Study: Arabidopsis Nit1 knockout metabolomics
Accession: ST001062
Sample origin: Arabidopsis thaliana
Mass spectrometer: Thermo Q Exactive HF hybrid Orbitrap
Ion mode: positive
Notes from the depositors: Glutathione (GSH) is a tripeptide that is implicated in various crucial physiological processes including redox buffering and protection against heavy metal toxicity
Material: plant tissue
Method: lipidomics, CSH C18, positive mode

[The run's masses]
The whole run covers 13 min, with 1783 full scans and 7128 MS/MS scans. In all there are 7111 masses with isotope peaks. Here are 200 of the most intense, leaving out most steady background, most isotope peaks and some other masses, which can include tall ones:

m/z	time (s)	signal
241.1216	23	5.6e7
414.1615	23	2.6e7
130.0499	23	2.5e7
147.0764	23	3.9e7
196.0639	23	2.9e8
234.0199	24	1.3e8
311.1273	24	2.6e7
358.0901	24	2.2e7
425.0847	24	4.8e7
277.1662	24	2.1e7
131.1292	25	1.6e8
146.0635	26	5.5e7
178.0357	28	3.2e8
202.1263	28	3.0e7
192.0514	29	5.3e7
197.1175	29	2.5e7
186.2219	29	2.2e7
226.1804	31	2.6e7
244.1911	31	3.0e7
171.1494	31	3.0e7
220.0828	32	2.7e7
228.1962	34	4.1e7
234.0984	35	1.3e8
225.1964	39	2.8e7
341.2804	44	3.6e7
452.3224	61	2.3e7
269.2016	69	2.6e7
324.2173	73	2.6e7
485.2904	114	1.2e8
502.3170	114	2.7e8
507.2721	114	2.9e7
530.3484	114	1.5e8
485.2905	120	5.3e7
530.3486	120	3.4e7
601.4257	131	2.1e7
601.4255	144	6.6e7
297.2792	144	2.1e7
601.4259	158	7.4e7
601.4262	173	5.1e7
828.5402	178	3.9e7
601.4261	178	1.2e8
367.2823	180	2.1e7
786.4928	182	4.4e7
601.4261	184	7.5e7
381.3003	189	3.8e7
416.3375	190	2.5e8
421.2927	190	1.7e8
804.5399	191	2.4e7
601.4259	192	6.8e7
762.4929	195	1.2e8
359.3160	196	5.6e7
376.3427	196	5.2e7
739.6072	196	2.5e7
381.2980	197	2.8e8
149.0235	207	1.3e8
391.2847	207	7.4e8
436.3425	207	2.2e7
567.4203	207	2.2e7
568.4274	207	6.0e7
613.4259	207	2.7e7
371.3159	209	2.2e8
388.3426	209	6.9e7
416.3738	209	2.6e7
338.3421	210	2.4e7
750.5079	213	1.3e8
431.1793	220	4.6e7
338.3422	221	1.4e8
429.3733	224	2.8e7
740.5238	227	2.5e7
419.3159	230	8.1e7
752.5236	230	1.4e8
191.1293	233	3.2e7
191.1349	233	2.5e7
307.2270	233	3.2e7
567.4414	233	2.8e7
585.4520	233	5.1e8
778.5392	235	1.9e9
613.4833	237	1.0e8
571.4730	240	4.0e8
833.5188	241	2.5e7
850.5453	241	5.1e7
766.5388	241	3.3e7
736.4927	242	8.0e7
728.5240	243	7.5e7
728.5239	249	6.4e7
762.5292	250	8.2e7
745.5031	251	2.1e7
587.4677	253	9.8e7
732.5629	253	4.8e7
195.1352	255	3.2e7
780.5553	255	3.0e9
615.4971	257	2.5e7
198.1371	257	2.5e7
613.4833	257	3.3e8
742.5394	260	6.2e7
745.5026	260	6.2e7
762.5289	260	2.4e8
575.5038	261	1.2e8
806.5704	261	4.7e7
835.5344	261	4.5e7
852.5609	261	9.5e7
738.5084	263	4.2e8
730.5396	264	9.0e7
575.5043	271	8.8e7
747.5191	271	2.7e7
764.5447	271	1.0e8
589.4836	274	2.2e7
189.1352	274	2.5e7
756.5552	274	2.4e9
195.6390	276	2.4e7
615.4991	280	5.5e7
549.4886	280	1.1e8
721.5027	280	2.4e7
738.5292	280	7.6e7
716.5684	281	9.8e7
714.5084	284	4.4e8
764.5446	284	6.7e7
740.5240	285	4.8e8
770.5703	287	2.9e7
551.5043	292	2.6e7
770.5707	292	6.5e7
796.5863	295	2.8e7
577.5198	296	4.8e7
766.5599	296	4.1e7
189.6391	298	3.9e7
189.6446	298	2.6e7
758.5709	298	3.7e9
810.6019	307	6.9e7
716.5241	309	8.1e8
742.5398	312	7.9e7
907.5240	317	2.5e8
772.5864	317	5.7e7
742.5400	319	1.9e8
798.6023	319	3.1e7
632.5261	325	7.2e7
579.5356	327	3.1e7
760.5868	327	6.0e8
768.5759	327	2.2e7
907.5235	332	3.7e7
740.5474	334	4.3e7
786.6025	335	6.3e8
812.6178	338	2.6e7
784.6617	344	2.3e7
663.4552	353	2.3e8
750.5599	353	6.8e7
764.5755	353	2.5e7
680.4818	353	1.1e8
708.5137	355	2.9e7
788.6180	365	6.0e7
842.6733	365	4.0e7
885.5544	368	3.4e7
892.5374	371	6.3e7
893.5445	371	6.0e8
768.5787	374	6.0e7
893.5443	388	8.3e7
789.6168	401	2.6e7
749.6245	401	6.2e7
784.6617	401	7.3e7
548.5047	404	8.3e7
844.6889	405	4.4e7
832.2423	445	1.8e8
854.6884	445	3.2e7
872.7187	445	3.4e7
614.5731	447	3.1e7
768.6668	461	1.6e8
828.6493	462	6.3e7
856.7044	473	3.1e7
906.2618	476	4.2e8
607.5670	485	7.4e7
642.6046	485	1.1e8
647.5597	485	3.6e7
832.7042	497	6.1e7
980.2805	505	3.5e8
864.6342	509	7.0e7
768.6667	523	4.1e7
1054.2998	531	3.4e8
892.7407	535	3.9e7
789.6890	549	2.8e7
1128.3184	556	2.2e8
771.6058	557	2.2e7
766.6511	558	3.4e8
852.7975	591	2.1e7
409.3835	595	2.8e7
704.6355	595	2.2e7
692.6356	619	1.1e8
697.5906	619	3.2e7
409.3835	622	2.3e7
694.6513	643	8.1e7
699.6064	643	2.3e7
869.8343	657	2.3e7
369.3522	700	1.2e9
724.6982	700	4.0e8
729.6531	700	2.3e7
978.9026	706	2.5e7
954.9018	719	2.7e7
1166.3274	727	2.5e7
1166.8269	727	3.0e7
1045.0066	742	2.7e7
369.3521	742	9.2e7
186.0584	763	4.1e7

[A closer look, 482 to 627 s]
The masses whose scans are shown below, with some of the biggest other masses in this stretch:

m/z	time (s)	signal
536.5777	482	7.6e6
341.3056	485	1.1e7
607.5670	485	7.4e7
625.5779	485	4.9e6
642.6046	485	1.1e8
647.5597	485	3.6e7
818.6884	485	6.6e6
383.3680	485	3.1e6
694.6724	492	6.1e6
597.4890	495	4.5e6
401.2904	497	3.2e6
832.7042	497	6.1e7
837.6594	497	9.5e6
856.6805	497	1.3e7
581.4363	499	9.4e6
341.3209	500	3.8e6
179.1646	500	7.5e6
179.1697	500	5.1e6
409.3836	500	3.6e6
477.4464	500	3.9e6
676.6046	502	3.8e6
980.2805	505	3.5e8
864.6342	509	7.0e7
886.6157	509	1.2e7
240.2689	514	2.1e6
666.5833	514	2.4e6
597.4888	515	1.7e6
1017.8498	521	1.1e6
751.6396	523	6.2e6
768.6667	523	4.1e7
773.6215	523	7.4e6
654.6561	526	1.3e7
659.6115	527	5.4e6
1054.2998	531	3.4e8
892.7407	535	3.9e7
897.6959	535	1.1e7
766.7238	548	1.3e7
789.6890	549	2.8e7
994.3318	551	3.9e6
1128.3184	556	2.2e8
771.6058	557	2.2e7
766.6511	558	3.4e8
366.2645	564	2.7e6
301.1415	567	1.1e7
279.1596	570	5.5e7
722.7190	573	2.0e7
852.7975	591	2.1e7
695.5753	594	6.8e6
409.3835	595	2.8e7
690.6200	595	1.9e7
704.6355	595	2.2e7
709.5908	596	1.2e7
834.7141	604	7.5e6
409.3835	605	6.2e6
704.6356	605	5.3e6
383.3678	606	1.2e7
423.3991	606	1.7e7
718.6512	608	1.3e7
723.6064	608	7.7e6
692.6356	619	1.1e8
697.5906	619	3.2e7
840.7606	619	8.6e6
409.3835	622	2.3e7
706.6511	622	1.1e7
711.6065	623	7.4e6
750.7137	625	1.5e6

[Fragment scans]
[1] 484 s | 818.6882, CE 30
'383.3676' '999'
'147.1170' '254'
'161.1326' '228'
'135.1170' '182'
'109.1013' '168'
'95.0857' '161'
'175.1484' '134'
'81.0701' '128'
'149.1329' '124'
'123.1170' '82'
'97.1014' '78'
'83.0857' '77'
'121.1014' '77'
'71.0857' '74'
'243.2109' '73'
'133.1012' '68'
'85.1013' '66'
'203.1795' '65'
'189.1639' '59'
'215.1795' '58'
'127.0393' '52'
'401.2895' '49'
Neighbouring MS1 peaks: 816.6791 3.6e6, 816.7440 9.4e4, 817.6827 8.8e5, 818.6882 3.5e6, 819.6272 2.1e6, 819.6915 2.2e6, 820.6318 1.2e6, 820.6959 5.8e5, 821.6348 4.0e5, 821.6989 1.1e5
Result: [M+NH4]+ of C50H88O7: CCCCCCCCCCCCCCCC(=O)OCC1OC(OC2CCC3(C)C(=CCC4C3CCC3(C)C(C(C)CCC(C)C(C)C)CCC43)C2)C(O)C(O)C1O, or an isomer much like it. Confidence 0.93. Class: Steroids and steroid derivatives.
Assigned peaks: 71.0857 = C5H11+; 81.0701 = C6H9+; 83.0857 = C6H11+; 85.1013 = C6H13+; 95.0857 = C7H11+; 97.1014 = C7H13+; 109.1013 = C8H13+; 121.1014 = C9H13+; 123.1170 = C9H15+; 127.0393 = C6H7O3+; 133.1012 = C10H13+; 135.1170 = C10H15+; 147.1170 = C11H15+; 149.1329 = C11H17+; 161.1326 = C12H17+; 175.1484 = C13H19+; 189.1639 = C14H21+; 203.1795 = C15H23+; 215.1795 = C16H23+; 243.2109 = C18H27+; 383.3676 = C28H47+; 401.2895 = C22H41O6+
Possible structures for C50H88O7 [M+NH4]+ (probability): 0.11 CCCCCCCCCCCCCCCC(=O)OCC1OC(OC2CCC3(C)C(=CCC4C3CCC3(C)C(C(C)CCC(C)C(C)C)CCC43)C2)C(O)C(O)C1O; 0.89 not listed

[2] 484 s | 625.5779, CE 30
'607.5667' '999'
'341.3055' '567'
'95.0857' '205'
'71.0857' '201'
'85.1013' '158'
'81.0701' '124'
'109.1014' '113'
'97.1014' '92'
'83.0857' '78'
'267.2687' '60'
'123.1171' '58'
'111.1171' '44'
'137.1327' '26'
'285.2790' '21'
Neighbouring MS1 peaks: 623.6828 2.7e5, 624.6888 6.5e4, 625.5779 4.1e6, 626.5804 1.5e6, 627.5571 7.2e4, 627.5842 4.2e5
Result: [M+H]+ of C39H76O5. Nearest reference: DG 18:0_18:0; the fit is partial.
Assigned peaks: 71.0857 = C5H11+; 81.0701 = C6H9+; 83.0857 = C6H11+; 85.1013 = C6H13+; 95.0857 = C7H11+; 97.1014 = C7H13+; 109.1014 = C8H13+; 111.1171 = C8H15+; 123.1171 = C9H15+; 137.1327 = C10H17+; 267.2687 = C18H35O+; 607.5667 = C39H75O4+ (H2O lost)

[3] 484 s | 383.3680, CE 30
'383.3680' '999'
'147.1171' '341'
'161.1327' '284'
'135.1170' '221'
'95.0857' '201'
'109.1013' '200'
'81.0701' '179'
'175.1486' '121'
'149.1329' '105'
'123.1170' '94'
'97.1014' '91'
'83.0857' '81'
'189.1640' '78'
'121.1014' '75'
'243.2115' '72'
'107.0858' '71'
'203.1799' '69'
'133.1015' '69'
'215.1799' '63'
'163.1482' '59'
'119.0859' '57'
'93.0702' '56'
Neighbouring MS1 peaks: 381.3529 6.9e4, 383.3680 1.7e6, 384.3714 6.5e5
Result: Appears at about the same time as scan 1, which has this ion among its fragments, so it may be a piece formed before the scan. Without that clue: Ion formula C28H47+; adduct and structure open. Confidence 1.00. Class: Steroids and steroid derivatives.
Assigned peaks: 81.0701 = C6H9+; 83.0857 = C6H11+; 93.0702 = C7H9+; 95.0857 = C7H11+; 97.1014 = C7H13+; 107.0858 = C8H11+; 109.1013 = C8H13+; 119.0859 = C9H11+; 121.1014 = C9H13+; 123.1170 = C9H15+; 133.1015 = C10H13+; 135.1170 = C10H15+; 147.1171 = C11H15+; 149.1329 = C11H17+; 161.1327 = C12H17+; 163.1482 = C12H19+; 175.1486 = C13H19+; 189.1640 = C14H21+ (C14H26 lost); 203.1799 = C15H23+ (C13H24 lost); 215.1799 = C16H23+ (C12H24 lost); 243.2115 = C18H27+ (C10H20 lost); 383.3680 = C28H47+ precursor

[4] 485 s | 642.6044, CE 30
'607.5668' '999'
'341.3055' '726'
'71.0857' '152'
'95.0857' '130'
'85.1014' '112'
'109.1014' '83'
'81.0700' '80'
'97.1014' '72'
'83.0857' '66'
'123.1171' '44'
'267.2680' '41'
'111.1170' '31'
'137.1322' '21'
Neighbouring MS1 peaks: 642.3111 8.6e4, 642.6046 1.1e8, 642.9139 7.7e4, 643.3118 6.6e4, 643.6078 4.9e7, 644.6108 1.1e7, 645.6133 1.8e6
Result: Comes out with scan 2, and the two masses fit one molecule, C39H76O5, as [M+H]+ there and [M+NH4]+ here. Level 3: DG 18:0_18:0 | C39H76O5 | [M+NH4]+. Branching and the place of the chain on the backbone are not determined.
Assigned peaks: 71.0857 = C5H11+; 81.0700 = C6H9+; 83.0857 = C6H11+; 85.1014 = C6H13+; 95.0857 = C7H11+; 97.1014 = C7H13+; 109.1014 = C8H13+; 123.1171 = C9H15+; 267.2680 = C18H35O+; 341.3055 = C21H41O3+; 607.5668 = C39H75O4+ (H2O + NH3 lost)

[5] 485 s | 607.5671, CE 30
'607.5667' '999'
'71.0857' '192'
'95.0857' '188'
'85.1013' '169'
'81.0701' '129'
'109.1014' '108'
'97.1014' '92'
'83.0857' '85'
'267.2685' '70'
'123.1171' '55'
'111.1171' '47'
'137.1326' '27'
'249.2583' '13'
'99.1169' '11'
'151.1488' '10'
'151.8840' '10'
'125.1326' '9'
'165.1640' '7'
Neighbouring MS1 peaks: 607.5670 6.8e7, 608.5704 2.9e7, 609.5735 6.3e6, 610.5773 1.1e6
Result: Elutes with scan 4, and the two masses fit one molecule, C39H76O5, as [M+NH4]+ there and [M+H-H2O]+ here. The ion is then C39H75O4+.
Assigned peaks: 71.0857 = C5H11+; 81.0701 = C6H9+; 83.0857 = C6H11+; 85.1013 = C6H13+; 95.0857 = C7H11+; 97.1014 = C7H13+; 99.1169 = C7H15+; 109.1014 = C8H13+; 111.1171 = C8H15+; 123.1171 = C9H15+; 125.1326 = C9H17+; 137.1326 = C10H17+; 151.1488 = C11H19+; 249.2583 = C18H33+; 267.2685 = C18H35O+; 607.5667 = C39H75O4+ precursor

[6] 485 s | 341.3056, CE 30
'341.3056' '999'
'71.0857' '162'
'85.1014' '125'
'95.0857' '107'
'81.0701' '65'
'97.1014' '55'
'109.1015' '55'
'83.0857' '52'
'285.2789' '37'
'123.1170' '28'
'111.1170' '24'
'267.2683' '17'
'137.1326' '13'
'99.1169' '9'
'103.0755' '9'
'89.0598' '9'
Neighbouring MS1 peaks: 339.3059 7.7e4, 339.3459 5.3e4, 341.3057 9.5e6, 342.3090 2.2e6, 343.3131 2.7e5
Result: Appears at about the same time as scan 4, whose fragments include this mass, so it may be a piece broken off in the ion source. From this scan alone: Ion formula C21H41O3+; adduct and structure open. Confidence 1.00. Class: Glycerolipids.
Assigned peaks: 71.0857 = C5H11+; 81.0701 = C6H9+; 83.0857 = C6H11+; 85.1014 = C6H13+; 95.0857 = C7H11+; 97.1014 = C7H13+; 99.1169 = C7H15+; 103.0755 = C5H11O2+; 109.1015 = C8H13+; 111.1170 = C8H15+; 123.1170 = C9H15+; 137.1326 = C10H17+; 267.2683 = C18H35O+ (C3H6O2 lost); 285.2789 = C18H37O2+ (C3H4O lost); 341.3056 = C21H41O3+ precursor

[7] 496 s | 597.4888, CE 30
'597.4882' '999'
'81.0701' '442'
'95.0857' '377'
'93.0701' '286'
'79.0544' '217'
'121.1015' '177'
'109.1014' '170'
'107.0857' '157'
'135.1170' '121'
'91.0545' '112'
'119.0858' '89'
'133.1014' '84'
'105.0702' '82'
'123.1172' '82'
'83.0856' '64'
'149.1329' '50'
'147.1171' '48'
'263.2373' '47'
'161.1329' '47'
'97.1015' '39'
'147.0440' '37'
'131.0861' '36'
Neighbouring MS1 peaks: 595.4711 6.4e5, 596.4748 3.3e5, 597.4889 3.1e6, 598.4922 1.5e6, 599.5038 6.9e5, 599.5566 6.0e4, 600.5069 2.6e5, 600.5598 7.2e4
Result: Ion formula C39H65O4+; adduct and structure open. Confidence 1.00.
Assigned peaks: 79.0544 = C6H7+; 81.0701 = C6H9+; 83.0856 = C6H11+; 91.0545 = C7H7+; 93.0701 = C7H9+; 95.0857 = C7H11+; 97.1015 = C7H13+; 105.0702 = C8H9+; 107.0857 = C8H11+; 109.1014 = C8H13+; 119.0858 = C9H11+; 121.1015 = C9H13+; 123.1172 = C9H15+; 131.0861 = C10H11+; 133.1014 = C10H13+; 135.1170 = C10H15+; 147.0440 = C9H7O2+; 147.1171 = C11H15+; 149.1329 = C11H17+; 161.1329 = C12H17+; 263.2373 = C18H31O+; 597.4882 = C39H65O4+ precursor

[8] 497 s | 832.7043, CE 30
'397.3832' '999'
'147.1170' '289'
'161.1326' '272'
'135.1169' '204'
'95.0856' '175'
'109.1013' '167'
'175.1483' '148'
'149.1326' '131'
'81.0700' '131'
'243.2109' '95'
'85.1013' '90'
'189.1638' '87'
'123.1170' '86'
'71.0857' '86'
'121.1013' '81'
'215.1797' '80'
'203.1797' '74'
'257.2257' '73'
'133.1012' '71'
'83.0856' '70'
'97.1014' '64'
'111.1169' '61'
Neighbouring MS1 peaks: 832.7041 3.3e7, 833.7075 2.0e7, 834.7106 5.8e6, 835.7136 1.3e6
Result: [M+NH4]+ of C51H90O7. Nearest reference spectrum Sitoindoside I, C(CCCC)CCCCCCCCCCC(=O)OCC1OC(OC2CCC3(C)C(=CCC4C3CCC3(C)C(C(C)CCC(CC)C(C)C)CCC43)C2)C(O)C(O)C1O; the fit is partial, so an isomer is as likely. Chain isomers are possible. Compound class: Steroids and steroid derivatives.
Assigned peaks: 81.0700 = C6H9+; 85.1013 = C6H13+; 95.0856 = C7H11+; 97.1014 = C7H13+; 109.1013 = C8H13+; 121.1013 = C9H13+; 135.1169 = C10H15+; 147.1170 = C11H15+; 149.1326 = C11H17+; 161.1326 = C12H17+; 175.1483 = C13H19+; 189.1638 = C14H21+; 203.1797 = C15H23+; 215.1797 = C16H23+; 243.2109 = C18H27+; 397.3832 = C29H49+

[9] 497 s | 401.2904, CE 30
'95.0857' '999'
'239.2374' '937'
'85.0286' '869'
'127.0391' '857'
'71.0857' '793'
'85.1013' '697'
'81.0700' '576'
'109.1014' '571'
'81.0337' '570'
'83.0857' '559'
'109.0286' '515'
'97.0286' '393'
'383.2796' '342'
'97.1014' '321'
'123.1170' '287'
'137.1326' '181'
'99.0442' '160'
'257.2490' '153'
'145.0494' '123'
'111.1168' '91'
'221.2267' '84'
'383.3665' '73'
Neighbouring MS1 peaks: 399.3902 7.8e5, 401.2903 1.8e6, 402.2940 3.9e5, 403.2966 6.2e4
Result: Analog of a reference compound (CCCCCCCCCCCCCCCC(=O)OCC(O)c1oc(O)c(O)c1O); mass difference -13.9793, +H2 -O. So [M+H]+ of C22H40O6. The formula is firmer than the structure.
Assigned peaks: 71.0857 = C5H11+; 81.0337 = C5H5O+; 81.0700 = C6H9+; 83.0857 = C6H11+; 85.0286 = C4H5O2+; 85.1013 = C6H13+; 95.0857 = C7H11+; 97.0286 = C5H5O2+; 97.1014 = C7H13+; 99.0442 = C5H7O2+; 109.1014 = C8H13+; 111.1168 = C8H15+; 123.1170 = C9H15+; 127.0391 = C6H7O3+; 137.1326 = C10H17+; 145.0494 = C6H9O4+; 221.2267 = C16H29+ (C6H12O6 lost); 239.2374 = C16H31O+ (C6H10O5 lost)

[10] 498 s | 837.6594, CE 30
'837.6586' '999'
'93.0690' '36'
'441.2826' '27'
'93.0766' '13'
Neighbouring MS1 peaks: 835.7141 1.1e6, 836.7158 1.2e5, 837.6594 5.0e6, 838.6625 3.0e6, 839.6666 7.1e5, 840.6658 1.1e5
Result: Elutes with scan 8, and together they fit one molecule, C51H90O7, as [M+NH4]+ there and [M+Na]+ here. Likely Sitoindoside I, CCCCCCCCCCCCCCCC(=O)OCC1OC(OC2CCC3(C)C(=CCC4C3CCC3(C)C(C(C)CCC(CC)C(C)C)CCC43)C2)C(O)C(O)C1O or a close isomer (C51H90O7, [M+Na]+). Confidence 0.85. Class: Steroids and steroid derivatives.
Assigned peaks: 93.0690 = C7H9+; 441.2826 = C22H42NaO7+; 837.6586 = C51H90NaO7+ precursor
Possible structures for C51H90O7 [M+Na]+ (probability): 0.33 Sitoindoside I, CCCCCCCCCCCCCCCC(=O)OCC1OC(OC2CCC3(C)C(=CCC4C3CCC3(C)C(C(C)CCC(CC)C(C)C)CCC43)C2)C(O)C(O)C1O; 0.06 CCCCCCCCCCCCCCCC(=O)OC1C(OC2CCC3(C)C(=CCC4C3CCC3(C)C(C(C)CCC(CC)C(C)C)CCC43)C2)OC(CO)C(O)C1O; 0.05 CCCCCCCCCCCCCCCC(=O)OC1C(CO)OC(OC2CCC3(C)C(=CCC4C3CCC3(C)C(C(C)CCC(CC)C(C)C)CCC43)C2)C(O)C1O; 0.04 CCCCCCCCCCCCCCCC(=O)OC1C(O)C(CO)OC(OC2CCC3(C)C(=CCC4C3CCC3(C)C(C(C)CCC(CC)C(C)C)CCC43)C2)C1O; 0.04 CCC(CCC(C)C1CCC2C3CC=C4CC(OC5OC(COC(=O)CCCCCCCCCCCCC(C)C)C(O)C(O)C5O)CCC4(C)C3CCC12C)C(C)C; 0.48 not listed

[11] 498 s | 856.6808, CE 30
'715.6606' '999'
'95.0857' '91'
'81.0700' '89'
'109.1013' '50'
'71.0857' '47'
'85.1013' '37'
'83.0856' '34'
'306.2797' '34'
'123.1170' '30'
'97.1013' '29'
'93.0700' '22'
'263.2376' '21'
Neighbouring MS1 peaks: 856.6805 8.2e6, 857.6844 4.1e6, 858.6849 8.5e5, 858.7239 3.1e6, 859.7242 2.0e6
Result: PE 44:2, C49H94NO8P, [M+H]+; phosphatidylethanolamine by its class-specific fragments.
Assigned peaks: 71.0857 = C5H11+; 81.0700 = C6H9+; 95.0857 = C7H11+; 109.1013 = C8H13+; 715.6606 = C47H87O4+ (C2H8NO4P lost)

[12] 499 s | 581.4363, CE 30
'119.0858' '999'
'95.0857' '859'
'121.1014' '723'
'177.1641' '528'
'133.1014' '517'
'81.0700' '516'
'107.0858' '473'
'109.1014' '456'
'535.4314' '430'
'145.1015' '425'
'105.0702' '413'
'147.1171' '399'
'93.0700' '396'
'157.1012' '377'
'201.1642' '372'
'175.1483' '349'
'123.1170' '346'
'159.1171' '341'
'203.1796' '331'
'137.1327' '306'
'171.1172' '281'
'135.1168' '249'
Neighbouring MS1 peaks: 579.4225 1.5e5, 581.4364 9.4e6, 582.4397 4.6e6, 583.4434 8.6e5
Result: Tentative composition C41H57O2+. Confidence 0.72.
Assigned peaks: 81.0700 = C6H9+; 93.0700 = C7H9+; 95.0857 = C7H11+; 105.0702 = C8H9+; 107.0858 = C8H11+; 109.1014 = C8H13+; 119.0858 = C9H11+; 121.1014 = C9H13+; 123.1170 = C9H15+; 133.1014 = C10H13+; 135.1168 = C10H15+; 137.1327 = C10H17+; 145.1015 = C11H13+; 147.1171 = C11H15+; 157.1012 = C12H13+; 159.1171 = C12H15+; 171.1172 = C13H15+; 175.1483 = C13H19+; 177.1641 = C13H21+; 201.1642 = C15H21+; 203.1796 = C15H23+; 535.4314 = C40H55+ (CH2O2 lost)

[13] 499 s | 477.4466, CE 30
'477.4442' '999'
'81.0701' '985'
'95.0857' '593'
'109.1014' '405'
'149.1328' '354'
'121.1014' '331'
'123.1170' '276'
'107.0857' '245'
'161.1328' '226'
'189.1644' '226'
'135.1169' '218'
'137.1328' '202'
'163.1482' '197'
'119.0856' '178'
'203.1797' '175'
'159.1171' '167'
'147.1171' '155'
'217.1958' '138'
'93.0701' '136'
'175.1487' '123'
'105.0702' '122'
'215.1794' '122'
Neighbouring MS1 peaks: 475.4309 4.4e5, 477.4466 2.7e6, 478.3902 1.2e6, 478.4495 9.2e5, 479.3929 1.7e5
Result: Level 4: C35H57+.
Assigned peaks: 81.0701 = C6H9+; 93.0701 = C7H9+; 95.0857 = C7H11+; 105.0702 = C8H9+; 107.0857 = C8H11+; 109.1014 = C8H13+; 119.0856 = C9H11+; 121.1014 = C9H13+; 123.1170 = C9H15+; 135.1169 = C10H15+; 137.1328 = C10H17+; 147.1171 = C11H15+; 149.1328 = C11H17+; 159.1171 = C12H15+; 161.1328 = C12H17+; 163.1482 = C12H19+; 175.1487 = C13H19+; 189.1644 = C14H21+; 203.1797 = C15H23+; 215.1794 = C16H23+; 217.1958 = C16H25+; 477.4442 = C35H57+ precursor

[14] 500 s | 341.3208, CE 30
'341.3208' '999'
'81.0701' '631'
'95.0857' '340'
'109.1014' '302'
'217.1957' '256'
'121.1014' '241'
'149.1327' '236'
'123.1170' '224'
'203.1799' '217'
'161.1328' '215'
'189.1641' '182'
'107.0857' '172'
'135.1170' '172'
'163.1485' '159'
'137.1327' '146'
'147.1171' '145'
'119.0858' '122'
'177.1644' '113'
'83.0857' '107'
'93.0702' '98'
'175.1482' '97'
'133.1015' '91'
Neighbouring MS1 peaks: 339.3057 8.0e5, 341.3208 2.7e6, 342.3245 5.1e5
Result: Ion formula C25H41+; adduct and structure open. Confidence 1.00.
Assigned peaks: 81.0701 = C6H9+; 83.0857 = C6H11+; 93.0702 = C7H9+; 95.0857 = C7H11+; 107.0857 = C8H11+; 109.1014 = C8H13+; 119.0858 = C9H11+; 121.1014 = C9H13+; 123.1170 = C9H15+; 133.1015 = C10H13+; 135.1170 = C10H15+; 137.1327 = C10H17+; 147.1171 = C11H15+ (C14H26 lost); 149.1327 = C11H17+ (C14H24 lost); 161.1328 = C12H17+ (C13H24 lost); 163.1485 = C12H19+ (C13H22 lost); 175.1482 = C13H19+ (C12H22 lost); 177.1644 = C13H21+ (C12H20 lost); 189.1641 = C14H21+ (C11H20 lost); 203.1799 = C15H23+ (C10H18 lost); 217.1957 = C16H25+ (C9H16 lost); 341.3208 = C25H41+ precursor

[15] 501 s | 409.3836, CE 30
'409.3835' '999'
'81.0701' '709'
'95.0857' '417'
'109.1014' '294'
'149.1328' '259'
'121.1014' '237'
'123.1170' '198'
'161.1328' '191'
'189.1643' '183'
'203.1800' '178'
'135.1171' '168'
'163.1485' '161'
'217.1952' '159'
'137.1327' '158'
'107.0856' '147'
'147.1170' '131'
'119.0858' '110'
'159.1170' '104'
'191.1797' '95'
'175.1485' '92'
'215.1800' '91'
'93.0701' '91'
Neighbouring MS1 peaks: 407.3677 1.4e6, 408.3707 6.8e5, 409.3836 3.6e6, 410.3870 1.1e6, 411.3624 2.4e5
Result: Ion formula C30H49+; adduct and structure open. Confidence 1.00.
Assigned peaks: 81.0701 = C6H9+; 93.0701 = C7H9+; 95.0857 = C7H11+; 107.0856 = C8H11+; 109.1014 = C8H13+; 119.0858 = C9H11+; 121.1014 = C9H13+; 123.1170 = C9H15+; 135.1171 = C10H15+; 137.1327 = C10H17+; 147.1170 = C11H15+; 149.1328 = C11H17+; 159.1170 = C12H15+; 161.1328 = C12H17+; 163.1485 = C12H19+; 175.1485 = C13H19+; 189.1643 = C14H21+; 191.1797 = C14H23+; 203.1800 = C15H23+; 215.1800 = C16H23+ (C14H26 lost); 217.1952 = C16H25+ (C14H24 lost); 409.3835 = C30H49+ precursor

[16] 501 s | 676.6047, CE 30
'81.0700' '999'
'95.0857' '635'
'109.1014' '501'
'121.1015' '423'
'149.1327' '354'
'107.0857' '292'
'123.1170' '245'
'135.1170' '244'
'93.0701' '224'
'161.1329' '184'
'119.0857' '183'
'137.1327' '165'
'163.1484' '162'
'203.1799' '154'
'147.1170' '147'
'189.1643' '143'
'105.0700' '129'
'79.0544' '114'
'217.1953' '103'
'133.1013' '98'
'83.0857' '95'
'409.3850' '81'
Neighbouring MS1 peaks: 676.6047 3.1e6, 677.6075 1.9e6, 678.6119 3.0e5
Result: Likely formula C46H74O2 ([M+NH4]+, ion C46H78NO2+). Confidence 0.92.
Assigned peaks: 79.0544 = C6H7+; 81.0700 = C6H9+; 83.0857 = C6H11+; 93.0701 = C7H9+; 95.0857 = C7H11+; 105.0700 = C8H9+; 107.0857 = C8H11+; 109.1014 = C8H13+; 119.0857 = C9H11+; 121.1015 = C9H13+; 123.1170 = C9H15+; 133.1013 = C10H13+; 135.1170 = C10H15+; 137.1327 = C10H17+; 147.1170 = C11H15+; 149.1327 = C11H17+; 161.1329 = C12H17+; 163.1484 = C12H19+; 189.1643 = C14H21+; 203.1799 = C15H23+; 217.1953 = C16H25+

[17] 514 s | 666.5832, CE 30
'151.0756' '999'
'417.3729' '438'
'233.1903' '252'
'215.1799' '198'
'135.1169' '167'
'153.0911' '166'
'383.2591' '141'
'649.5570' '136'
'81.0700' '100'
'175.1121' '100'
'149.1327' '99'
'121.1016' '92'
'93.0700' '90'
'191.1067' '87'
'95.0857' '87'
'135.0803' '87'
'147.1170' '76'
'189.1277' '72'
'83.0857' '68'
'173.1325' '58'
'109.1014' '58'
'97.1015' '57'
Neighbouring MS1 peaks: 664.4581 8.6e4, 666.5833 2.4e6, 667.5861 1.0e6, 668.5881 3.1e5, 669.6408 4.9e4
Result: Likely formula C44H72O3 ([M+NH4]+, ion C44H76NO3+). Confidence 0.84.
Assigned peaks: 81.0700 = C6H9+; 83.0857 = C6H11+; 93.0700 = C7H9+; 95.0857 = C7H11+; 97.1015 = C7H13+; 109.1014 = C8H13+; 121.1016 = C9H13+; 135.0803 = C9H11O+; 135.1169 = C10H15+; 147.1170 = C11H15+; 149.1327 = C11H17+; 151.0756 = C9H11O2+; 153.0911 = C9H13O2+; 173.1325 = C13H17+; 175.1121 = C12H15O+; 189.1277 = C13H17O+; 191.1067 = C12H15O2+; 215.1799 = C16H23+; 233.1903 = C16H25O+; 383.2591 = C25H35O3+; 417.3729 = C28H49O2+; 649.5570 = C44H73O3+ (NH3 lost)
Possible structures for C44H72O3 [M+NH4]+ (probability): 0.17 CCC=CCC=CCC=CCCCCCC(=O)Oc1cc2c(c(C)c1C)OC(C)(CCCC(C)CCCC(C)CCCC(C)C)CC2 (in silico); 0.83 not listed

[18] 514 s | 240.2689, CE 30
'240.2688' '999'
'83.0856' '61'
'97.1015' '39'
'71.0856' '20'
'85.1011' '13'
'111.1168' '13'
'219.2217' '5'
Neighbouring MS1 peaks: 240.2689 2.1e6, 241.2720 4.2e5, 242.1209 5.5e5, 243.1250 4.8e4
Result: Ion formula C16H34N+; adduct and structure open. Confidence 1.00.
Assigned peaks: 71.0856 = C5H11+ (C11H23N lost); 83.0856 = C6H11+ (C10H23N lost); 85.1011 = C6H13+ (C10H21N lost); 97.1015 = C7H13+ (C9H21N lost); 111.1168 = C8H15+ (C8H19N lost); 240.2688 = C16H34N+ precursor

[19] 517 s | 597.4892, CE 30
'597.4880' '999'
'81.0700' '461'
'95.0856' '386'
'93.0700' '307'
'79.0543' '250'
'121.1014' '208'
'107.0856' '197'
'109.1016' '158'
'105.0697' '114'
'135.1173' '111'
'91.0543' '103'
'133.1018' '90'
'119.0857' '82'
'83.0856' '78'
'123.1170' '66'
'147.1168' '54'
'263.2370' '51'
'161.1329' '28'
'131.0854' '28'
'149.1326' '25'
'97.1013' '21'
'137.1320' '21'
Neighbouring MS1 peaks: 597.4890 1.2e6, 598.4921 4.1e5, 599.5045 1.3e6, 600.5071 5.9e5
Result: Tentative composition C39H65O4+.
Assigned peaks: 79.0543 = C6H7+; 81.0700 = C6H9+; 83.0856 = C6H11+; 91.0543 = C7H7+; 93.0700 = C7H9+; 95.0856 = C7H11+; 97.1013 = C7H13+; 105.0697 = C8H9+; 107.0856 = C8H11+; 109.1016 = C8H13+; 119.0857 = C9H11+; 121.1014 = C9H13+; 123.1170 = C9H15+; 131.0854 = C10H11+; 133.1018 = C10H13+; 135.1173 = C10H15+; 137.1320 = C10H17+; 147.1168 = C11H15+; 149.1326 = C11H17+; 161.1329 = C12H17+; 263.2370 = C18H31O+; 597.4880 = C39H65O4+ precursor

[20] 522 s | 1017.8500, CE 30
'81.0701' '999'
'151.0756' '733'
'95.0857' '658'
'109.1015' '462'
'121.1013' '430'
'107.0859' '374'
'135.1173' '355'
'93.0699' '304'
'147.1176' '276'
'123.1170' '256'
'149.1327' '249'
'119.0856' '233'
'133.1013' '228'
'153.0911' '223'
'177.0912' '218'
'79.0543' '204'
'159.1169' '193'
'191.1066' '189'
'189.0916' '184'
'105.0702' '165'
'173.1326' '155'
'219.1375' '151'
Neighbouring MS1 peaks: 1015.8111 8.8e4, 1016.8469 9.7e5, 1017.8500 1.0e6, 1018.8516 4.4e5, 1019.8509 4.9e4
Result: Fragments with one fitting formula: 173.1326 C13H17+, 159.1169 C12H15+, 151.0756 C9H11O2+, 149.1327 C11H17+, 135.1173 C10H15+, 133.1013 C10H13+, 123.1170 C9H15+, 121.1013 C9H13+, 119.0856 C9H11+, 109.1015 C8H13+, 107.0859 C8H11+, 105.0702 C8H9+, 95.0857 C7H11+, 93.0699 C7H9+, 81.0701 C6H9+, 79.0543 C6H7+. No confident formula. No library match.

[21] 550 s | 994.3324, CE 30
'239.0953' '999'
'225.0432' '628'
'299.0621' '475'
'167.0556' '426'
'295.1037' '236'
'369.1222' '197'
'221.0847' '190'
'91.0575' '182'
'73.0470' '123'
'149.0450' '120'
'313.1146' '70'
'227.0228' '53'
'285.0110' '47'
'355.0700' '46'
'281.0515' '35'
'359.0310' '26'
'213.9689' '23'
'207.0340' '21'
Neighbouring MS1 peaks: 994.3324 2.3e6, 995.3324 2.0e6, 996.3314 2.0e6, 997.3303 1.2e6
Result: Reads as siloxane background ion. Confidence 0.95.

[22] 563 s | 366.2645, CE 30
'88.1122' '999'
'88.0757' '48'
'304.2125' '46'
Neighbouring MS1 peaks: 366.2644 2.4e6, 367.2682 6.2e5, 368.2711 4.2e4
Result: Tentative composition C21H36NO4+. Confidence 0.68.
Assigned peaks: 88.0757 = C4H10NO+; 88.1122 = C5H14N+

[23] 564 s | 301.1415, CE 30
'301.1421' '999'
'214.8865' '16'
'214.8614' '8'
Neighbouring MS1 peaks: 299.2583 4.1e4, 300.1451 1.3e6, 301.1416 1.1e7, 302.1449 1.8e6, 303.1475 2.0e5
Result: Tentative composition C16H22NaO4+. This scan alone may not settle the call.

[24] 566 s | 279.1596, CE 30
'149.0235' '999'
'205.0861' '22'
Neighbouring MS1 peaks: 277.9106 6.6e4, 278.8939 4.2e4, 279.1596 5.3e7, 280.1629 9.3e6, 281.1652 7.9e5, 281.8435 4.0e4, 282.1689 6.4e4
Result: Tentatively Dibutyl phthalate, CCCCOC(=O)c1ccccc1C(=O)OCCCC or a related isomer (C16H22O4, [M+H]+). Confidence 0.61. Class: Benzene and substituted derivatives.
Assigned peaks: 149.0235 = C8H5O3+ (C8H18O lost)
Possible structures for C16H22O4 [M+H]+ (probability): 0.48 Dibutyl phthalate, CCCCOC(=O)c1ccccc1C(=O)OCCCC; 0.07 Diisobutyl phthalate, CC(C)COC(=O)c1ccccc1C(=O)OCC(C)C; 0.05 Octyl hydrogen phthalate, CCCCCCCCOC(=O)c1ccccc1C(=O)O; 0.40 not listed

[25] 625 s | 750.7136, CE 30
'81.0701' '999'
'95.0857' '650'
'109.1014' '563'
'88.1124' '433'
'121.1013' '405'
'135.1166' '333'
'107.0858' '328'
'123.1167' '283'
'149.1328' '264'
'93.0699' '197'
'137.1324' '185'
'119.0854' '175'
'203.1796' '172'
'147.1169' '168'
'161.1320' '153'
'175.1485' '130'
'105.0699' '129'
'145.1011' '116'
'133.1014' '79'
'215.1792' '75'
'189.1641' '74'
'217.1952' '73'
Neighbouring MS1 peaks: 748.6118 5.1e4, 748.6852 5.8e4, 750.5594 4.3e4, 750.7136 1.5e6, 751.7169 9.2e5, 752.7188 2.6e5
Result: Ion formula C51H92NO2+; adduct and structure open. Confidence 0.92. Class: Prenol lipids.
Assigned peaks: 81.0701 = C6H9+; 93.0699 = C7H9+; 95.0857 = C7H11+; 105.0699 = C8H9+; 107.0858 = C8H11+; 109.1014 = C8H13+; 119.0854 = C9H11+; 121.1013 = C9H13+; 123.1167 = C9H15+; 133.1014 = C10H13+; 135.1166 = C10H15+; 137.1324 = C10H17+; 145.1011 = C11H13+; 147.1169 = C11H15+; 149.1328 = C11H17+; 161.1320 = C12H17+; 175.1485 = C13H19+; 189.1641 = C14H21+; 203.1796 = C15H23+; 215.1792 = C16H23+; 217.1952 = C16H25+

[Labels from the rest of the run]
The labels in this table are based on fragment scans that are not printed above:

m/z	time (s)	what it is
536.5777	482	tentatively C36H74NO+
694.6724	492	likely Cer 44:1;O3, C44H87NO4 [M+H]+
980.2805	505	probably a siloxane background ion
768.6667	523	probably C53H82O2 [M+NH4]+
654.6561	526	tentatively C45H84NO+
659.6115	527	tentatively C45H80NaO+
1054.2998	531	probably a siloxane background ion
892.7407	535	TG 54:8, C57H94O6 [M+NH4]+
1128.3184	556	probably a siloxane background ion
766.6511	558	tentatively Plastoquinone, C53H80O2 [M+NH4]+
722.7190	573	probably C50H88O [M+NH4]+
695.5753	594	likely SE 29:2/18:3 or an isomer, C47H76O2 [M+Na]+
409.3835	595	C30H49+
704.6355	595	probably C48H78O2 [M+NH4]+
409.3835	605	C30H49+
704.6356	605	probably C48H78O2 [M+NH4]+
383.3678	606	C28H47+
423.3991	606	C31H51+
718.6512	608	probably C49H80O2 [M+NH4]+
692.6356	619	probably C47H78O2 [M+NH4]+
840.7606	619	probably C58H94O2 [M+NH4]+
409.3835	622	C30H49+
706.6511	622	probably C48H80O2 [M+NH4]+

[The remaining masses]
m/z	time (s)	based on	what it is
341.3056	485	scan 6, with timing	C21H41O3+, probably an in-source fragment of the molecule that gives 642.6046 (DG 18:0_18:0)
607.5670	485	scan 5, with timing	probably [M+H-H2O]+ of the molecule that gives 642.6046 (DG 18:0_18:0)
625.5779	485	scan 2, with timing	probably [M+H]+ of the molecule that gives 642.6046 (DG 18:0_18:0)
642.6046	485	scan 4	DG 18:0_18:0, C39H76O5 [M+NH4]+
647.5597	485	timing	probably [M+Na]+ of the molecule that gives 642.6046 (DG 18:0_18:0)
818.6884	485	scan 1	CCCCCCCCCCCCCCCC(=O)OCC1OC(OC2CCC3(C)C(=CCC4C3CCC3(C)C(C(C)CCC(C)C(C)C)CCC43)C2)C(O)C(O)C1O or an isomer, C50H88O7 [M+NH4]+
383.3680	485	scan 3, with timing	C28H47+, probably an in-source fragment of the molecule that gives 818.6884 (C50H88O7)
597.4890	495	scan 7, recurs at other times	C39H65O4+ (perhaps background, or a peak's tail)
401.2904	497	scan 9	probably C22H40O6 [M+H]+
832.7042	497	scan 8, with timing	probably [M+NH4]+ of the molecule that gives 837.6594 (likely Sitoindoside I or an isomer)
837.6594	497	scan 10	likely Sitoindoside I or an isomer, C51H90O7 [M+Na]+
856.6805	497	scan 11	PE 44:2, C49H94NO8P [M+H]+
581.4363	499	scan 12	tentatively C41H57O2+
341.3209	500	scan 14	C25H41+
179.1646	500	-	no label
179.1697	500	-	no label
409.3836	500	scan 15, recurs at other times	C30H49+ (perhaps background, or a peak's tail)
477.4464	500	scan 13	C35H57+
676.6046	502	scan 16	probably C46H74O2 [M+NH4]+
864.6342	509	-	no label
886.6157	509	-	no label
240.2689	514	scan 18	C16H34N+
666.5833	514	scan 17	probably C44H72O3 [M+NH4]+
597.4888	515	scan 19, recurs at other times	tentatively C39H65O4+ (perhaps background, or a peak's tail)
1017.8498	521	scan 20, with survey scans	probably an isotope peak of 1016.8470
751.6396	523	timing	probably [M+H]+ of the molecule that gives 768.6667 (C53H82O2)
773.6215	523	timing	probably [M+Na]+ of the molecule that gives 768.6667 (C53H82O2)
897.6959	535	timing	probably [M+Na]+ of the molecule that gives 892.7407 (TG 54:8)
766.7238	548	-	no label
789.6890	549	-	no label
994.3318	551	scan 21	probably a siloxane background ion
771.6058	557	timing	probably [M+Na]+ of the molecule that gives 766.6511 (tentatively Plastoquinone)
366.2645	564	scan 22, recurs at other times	tentatively C21H36NO4+ (perhaps background, or a peak's tail)
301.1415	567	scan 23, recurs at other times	tentatively C16H22NaO4+ (perhaps background, or a peak's tail)
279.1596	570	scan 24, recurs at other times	tentatively Dibutyl phthalate or an isomer, C16H22O4 [M+H]+, usually a lab contaminant (perhaps background, or a peak's tail)
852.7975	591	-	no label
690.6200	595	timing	probably [M+NH4]+ of the molecule that gives 695.5753 (likely SE 29:2/18:3 or an isomer)
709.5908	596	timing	probably [M+Na]+ of the molecule that gives 704.6355 (C48H78O2)
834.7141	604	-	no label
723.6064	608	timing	probably [M+Na]+ of the molecule that gives 718.6512 (C49H80O2)
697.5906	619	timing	probably [M+Na]+ of the molecule that gives 692.6356 (C47H78O2)
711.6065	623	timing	probably [M+Na]+ of the molecule that gives 706.6511 (C48H80O2)
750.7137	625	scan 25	C51H92NO2+

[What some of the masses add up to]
- At 485 s, 5 masses probably come from one molecule, DG 18:0_18:0 (C39H76O5): 642.6046 [M+NH4]+, 625.5779 [M+H]+, 647.5597 [M+Na]+, 607.5670 [M+H-H2O]+ and 341.3056 fragment.
- At 485 s, 2 masses probably come from one molecule, CCCCCCCCCCCCCCCC(=O)OCC1OC(OC2CCC3(C)C(=CCC4C3CCC3(C)C(C(C)CCC(C)C(C)C)CCC43)C2)C(O)C(O)C1O or an isomer (C50H88O7): 818.6884 [M+NH4]+ and 383.3680 fragment.
- At 497 s, 2 masses probably come from one molecule, likely Sitoindoside I or an isomer (C51H90O7): 837.6594 [M+Na]+ and 832.7042 [M+NH4]+.
- At 523 s, 3 masses probably come from one molecule, C53H82O2: 768.6667 [M+NH4]+, 751.6396 [M+H]+ and 773.6215 [M+Na]+.
- At 535 s, 2 masses probably come from one molecule, TG 54:8 (C57H94O6): 892.7407 [M+NH4]+ and 897.6959 [M+Na]+.
- At 558 s, 2 masses probably come from one molecule, tentatively Plastoquinone (C53H80O2): 766.6511 [M+NH4]+ and 771.6058 [M+Na]+.
- At 594 s, 2 masses probably come from one molecule, likely SE 29:2/18:3 or an isomer (C47H76O2): 695.5753 [M+Na]+ and 690.6200 [M+NH4]+.
- At 595 s, 2 masses probably come from one molecule, C48H78O2: 704.6355 [M+NH4]+ and 709.5908 [M+Na]+.
- At 608 s, 2 masses probably come from one molecule, C49H80O2: 718.6512 [M+NH4]+ and 723.6064 [M+Na]+.
- At 619 s, 2 masses probably come from one molecule, C47H78O2: 692.6356 [M+NH4]+ and 697.5906 [M+Na]+.
- At 622 s, 2 masses probably come from one molecule, C48H80O2: 706.6511 [M+NH4]+ and 711.6065 [M+Na]+.